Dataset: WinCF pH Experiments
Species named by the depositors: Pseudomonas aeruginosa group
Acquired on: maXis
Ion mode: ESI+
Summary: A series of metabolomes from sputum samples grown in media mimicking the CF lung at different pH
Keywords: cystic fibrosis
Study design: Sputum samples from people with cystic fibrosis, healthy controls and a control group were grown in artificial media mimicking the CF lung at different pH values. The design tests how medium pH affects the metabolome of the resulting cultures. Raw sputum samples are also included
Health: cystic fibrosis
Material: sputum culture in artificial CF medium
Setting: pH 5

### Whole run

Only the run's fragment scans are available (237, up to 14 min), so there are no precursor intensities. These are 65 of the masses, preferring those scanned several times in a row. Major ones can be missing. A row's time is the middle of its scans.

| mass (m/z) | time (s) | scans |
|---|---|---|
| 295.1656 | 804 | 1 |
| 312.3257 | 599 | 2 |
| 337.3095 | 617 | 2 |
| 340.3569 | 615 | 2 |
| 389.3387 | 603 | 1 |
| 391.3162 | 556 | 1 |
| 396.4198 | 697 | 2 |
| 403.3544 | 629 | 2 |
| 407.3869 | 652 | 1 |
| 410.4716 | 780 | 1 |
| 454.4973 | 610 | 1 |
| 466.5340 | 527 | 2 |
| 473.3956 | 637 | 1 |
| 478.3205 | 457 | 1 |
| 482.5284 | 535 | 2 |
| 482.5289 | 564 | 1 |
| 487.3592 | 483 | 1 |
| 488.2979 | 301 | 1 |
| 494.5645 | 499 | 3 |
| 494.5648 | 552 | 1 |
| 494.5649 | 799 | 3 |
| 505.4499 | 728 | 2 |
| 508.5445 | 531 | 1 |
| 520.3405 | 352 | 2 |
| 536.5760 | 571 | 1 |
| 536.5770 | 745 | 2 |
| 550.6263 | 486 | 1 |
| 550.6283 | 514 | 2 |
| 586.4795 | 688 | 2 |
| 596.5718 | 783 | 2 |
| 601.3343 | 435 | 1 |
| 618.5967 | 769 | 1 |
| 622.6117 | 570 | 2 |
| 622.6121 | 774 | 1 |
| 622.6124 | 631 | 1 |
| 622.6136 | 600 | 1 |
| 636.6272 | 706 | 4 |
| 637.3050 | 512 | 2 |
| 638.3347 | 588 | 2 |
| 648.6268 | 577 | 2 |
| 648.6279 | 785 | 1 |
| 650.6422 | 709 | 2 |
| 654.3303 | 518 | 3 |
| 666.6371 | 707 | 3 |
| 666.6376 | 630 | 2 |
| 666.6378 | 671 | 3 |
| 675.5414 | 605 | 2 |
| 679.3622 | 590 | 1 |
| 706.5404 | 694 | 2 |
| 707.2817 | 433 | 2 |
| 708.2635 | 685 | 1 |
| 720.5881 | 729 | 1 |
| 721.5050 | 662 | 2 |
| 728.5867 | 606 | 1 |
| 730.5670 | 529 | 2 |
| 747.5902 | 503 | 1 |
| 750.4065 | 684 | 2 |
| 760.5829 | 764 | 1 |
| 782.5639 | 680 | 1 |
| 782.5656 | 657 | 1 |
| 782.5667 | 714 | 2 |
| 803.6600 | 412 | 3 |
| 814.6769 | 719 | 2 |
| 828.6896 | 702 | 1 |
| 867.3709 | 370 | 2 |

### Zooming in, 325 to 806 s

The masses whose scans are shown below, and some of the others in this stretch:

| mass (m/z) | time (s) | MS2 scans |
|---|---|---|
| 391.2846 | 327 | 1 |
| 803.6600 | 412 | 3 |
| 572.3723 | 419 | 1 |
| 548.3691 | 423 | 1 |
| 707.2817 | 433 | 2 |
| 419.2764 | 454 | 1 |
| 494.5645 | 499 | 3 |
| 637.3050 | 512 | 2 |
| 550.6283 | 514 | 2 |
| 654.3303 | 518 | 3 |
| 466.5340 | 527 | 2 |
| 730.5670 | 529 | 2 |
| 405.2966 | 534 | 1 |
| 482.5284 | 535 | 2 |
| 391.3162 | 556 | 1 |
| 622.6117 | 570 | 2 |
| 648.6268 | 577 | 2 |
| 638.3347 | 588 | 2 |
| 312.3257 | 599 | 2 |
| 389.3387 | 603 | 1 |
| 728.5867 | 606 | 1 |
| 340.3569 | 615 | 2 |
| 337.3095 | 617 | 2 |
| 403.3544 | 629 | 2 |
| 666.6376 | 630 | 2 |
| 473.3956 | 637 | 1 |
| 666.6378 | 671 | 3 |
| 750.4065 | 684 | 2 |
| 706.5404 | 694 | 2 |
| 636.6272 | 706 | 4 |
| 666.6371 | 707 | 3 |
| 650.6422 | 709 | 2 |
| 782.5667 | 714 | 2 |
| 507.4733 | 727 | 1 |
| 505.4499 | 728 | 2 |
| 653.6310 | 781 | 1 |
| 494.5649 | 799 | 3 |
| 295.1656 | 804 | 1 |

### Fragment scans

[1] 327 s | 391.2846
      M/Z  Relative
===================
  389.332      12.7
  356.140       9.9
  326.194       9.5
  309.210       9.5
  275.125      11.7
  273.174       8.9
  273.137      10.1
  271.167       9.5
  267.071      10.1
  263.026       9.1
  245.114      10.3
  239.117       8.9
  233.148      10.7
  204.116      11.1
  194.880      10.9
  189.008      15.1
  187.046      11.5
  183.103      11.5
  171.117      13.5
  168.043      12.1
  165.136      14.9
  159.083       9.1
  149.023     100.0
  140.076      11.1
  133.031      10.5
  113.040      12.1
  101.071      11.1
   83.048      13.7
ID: Ion formula C24H39O4+; adduct and structure open. Much of the strong signal is not assigned to this ion.

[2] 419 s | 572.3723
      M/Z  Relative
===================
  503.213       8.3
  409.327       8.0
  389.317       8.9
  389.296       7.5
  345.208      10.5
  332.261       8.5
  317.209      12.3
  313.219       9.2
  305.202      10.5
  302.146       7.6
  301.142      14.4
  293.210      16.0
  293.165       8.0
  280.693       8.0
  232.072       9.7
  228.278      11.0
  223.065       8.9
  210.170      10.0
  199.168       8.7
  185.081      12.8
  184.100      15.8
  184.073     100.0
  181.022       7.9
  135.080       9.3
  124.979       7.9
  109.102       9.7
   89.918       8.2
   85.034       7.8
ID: A weak lead: LPC 22:4, C30H54NO7P, [M+H]+. A better scan would help confirm this. Estimated probability 0.66.
Peak formulas, by exact mass: 109.102 C8H13+; 135.080 C9H11O+; 184.073 C5H15NO4P+; 185.081 C9H13O4+; 199.168 C12H23O2+; 232.072 C9H15NO4P+; 293.210 C18H29O3+; 317.209 C20H29O3+

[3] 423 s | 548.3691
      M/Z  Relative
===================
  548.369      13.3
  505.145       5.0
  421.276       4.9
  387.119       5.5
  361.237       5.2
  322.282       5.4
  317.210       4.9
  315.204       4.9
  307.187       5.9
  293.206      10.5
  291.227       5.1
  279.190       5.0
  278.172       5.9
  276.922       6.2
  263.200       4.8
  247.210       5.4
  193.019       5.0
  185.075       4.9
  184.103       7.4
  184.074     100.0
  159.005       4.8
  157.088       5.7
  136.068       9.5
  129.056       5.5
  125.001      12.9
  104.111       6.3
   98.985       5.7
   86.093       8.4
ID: A weak lead: LPC 20:2, C28H54NO7P, [M+H]+. Estimated probability 0.57.
Peak formulas, by exact mass: 98.985 H4O4P+; 159.005 C2H8O6P+; 184.074 C5H15NO4P+; 263.200 C17H27O2+; 548.369 C28H55NO7P+ precursor

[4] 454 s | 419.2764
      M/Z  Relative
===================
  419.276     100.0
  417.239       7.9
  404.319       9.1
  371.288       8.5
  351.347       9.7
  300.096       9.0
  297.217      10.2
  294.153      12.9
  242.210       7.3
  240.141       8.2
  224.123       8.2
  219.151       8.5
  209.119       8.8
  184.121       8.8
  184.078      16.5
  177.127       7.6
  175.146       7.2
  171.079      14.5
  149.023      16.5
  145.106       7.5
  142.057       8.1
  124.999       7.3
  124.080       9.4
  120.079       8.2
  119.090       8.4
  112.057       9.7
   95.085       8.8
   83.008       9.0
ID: Tentative composition C23H40NaO5+.

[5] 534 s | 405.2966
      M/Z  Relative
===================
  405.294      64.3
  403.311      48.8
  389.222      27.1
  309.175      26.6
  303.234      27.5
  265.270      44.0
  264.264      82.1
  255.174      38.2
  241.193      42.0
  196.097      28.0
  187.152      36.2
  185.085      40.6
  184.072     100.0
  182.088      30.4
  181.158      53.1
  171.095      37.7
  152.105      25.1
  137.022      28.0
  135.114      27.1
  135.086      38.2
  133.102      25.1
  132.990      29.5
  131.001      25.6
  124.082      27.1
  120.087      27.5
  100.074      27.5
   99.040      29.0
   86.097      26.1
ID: Fragments with one fitting formula: 133.102 C10H13+, 86.097 C5H12N+.

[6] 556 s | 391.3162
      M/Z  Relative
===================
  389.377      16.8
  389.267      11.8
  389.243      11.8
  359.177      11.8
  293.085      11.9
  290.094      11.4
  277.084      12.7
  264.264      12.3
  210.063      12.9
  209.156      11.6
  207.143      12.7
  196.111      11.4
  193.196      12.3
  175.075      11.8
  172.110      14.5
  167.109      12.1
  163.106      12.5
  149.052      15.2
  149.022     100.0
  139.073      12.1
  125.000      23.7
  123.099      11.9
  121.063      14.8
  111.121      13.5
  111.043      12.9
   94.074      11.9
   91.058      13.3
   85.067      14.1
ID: Fragments with one fitting formula: 163.106 C6H15N2O3+.

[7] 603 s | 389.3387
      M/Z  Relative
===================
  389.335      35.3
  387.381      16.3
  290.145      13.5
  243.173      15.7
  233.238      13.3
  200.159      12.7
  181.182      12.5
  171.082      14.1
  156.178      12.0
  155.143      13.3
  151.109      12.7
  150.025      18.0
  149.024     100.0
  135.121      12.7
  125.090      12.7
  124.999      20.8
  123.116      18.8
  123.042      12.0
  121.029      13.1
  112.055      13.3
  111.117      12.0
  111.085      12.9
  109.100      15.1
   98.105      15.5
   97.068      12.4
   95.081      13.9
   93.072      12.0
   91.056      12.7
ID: Fragments with one fitting formula: 155.143 C10H19O+, 123.116 C9H15+, 111.117 C8H15+.

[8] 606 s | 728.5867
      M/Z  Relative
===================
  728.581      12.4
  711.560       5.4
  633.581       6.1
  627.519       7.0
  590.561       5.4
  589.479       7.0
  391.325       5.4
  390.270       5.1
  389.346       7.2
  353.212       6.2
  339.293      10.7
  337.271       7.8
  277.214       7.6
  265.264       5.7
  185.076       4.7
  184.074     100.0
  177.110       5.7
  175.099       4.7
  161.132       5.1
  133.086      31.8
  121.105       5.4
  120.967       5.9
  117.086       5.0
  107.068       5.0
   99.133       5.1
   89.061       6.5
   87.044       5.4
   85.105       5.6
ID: Fragments with one fitting formula: 161.132 C12H17+, 133.086 C6H13O3+, 89.061 C4H9O2+, 87.044 C4H7O2+.

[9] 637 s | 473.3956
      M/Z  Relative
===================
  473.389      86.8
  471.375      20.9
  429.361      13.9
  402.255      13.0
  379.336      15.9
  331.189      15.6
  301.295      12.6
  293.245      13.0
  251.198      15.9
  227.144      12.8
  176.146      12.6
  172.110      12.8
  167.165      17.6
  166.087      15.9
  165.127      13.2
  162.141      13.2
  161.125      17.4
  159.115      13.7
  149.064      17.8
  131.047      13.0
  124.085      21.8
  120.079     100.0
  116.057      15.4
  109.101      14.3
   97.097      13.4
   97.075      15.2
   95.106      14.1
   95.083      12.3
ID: Fragments with one fitting formula: 109.101 C8H13+.

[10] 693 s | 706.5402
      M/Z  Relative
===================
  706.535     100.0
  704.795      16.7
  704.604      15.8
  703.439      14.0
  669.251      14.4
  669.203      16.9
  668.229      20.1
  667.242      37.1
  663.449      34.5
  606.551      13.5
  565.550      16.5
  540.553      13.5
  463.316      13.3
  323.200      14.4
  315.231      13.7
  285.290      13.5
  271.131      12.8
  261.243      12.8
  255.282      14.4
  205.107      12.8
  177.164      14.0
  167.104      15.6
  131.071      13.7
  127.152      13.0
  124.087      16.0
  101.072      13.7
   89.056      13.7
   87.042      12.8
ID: Tentative composition C38H77NO8P+. A better scan would help confirm this.

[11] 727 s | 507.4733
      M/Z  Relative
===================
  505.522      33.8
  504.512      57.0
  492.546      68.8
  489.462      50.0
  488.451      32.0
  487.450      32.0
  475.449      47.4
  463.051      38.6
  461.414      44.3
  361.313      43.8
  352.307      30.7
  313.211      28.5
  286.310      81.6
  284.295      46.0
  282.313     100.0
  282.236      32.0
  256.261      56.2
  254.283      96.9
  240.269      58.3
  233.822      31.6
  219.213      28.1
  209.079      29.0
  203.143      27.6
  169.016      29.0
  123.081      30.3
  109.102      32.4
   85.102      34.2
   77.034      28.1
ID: Mass differences fit H2O to 489.462. Fragments with one fitting formula: 123.081 C8H11O+, 85.102 C6H13+.

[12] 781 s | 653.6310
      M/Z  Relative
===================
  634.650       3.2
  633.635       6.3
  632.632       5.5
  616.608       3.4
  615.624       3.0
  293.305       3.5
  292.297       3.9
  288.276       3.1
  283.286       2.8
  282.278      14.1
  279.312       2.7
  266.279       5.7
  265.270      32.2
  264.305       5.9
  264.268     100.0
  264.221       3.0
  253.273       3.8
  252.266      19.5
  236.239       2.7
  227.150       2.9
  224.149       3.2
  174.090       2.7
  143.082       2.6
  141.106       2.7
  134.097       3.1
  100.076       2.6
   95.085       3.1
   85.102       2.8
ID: Tentative composition C41H82NO4+. The selected precursor is its M+1 isotope peak. Estimated probability 0.63.

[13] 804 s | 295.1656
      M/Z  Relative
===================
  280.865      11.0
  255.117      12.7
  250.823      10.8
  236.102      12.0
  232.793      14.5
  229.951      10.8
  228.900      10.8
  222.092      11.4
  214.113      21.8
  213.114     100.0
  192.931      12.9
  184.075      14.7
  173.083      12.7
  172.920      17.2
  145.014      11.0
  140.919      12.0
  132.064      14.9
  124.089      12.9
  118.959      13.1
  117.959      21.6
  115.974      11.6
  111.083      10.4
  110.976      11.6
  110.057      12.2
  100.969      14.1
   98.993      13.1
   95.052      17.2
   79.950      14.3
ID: Unknown.

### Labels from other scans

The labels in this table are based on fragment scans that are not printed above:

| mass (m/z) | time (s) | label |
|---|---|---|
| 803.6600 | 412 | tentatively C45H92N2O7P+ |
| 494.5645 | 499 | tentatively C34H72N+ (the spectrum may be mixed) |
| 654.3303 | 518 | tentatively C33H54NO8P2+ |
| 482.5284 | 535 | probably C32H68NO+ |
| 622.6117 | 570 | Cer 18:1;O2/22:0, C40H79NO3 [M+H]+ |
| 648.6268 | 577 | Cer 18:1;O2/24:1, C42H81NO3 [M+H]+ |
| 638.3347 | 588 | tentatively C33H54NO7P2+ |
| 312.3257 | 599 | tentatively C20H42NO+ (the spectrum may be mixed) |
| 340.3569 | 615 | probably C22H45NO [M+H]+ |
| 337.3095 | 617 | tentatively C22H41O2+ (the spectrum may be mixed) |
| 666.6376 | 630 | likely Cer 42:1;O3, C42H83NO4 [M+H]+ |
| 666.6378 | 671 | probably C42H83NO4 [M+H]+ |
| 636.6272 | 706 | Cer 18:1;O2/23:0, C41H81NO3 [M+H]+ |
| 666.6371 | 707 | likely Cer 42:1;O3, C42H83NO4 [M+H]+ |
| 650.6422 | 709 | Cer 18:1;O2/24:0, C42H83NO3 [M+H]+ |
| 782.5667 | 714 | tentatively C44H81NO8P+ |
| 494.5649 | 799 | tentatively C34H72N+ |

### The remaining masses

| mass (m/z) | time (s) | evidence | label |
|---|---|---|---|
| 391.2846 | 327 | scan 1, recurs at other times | probably C24H39O4+ (the spectrum may be mixed) (perhaps background, or a peak's tail) |
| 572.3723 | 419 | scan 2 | tentatively LPC 22:4, C30H54NO7P [M+H]+ |
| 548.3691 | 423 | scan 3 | tentatively LPC 20:2, C28H54NO7P [M+H]+ |
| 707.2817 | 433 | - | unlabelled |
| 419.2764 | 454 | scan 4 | tentatively C23H40NaO5+ |
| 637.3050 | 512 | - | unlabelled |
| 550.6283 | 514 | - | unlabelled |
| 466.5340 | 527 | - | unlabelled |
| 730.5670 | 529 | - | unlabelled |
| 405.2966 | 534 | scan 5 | unlabelled |
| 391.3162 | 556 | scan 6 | unlabelled |
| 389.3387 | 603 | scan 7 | unlabelled |
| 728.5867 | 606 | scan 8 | unlabelled |
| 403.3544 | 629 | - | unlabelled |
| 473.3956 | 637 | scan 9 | unlabelled |
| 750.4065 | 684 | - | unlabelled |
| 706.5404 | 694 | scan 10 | tentatively C38H77NO8P+ |
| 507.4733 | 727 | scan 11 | unlabelled |
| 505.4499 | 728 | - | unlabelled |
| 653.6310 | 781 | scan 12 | perhaps an isotope peak of C41H82NO4+ |
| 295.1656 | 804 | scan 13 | unlabelled |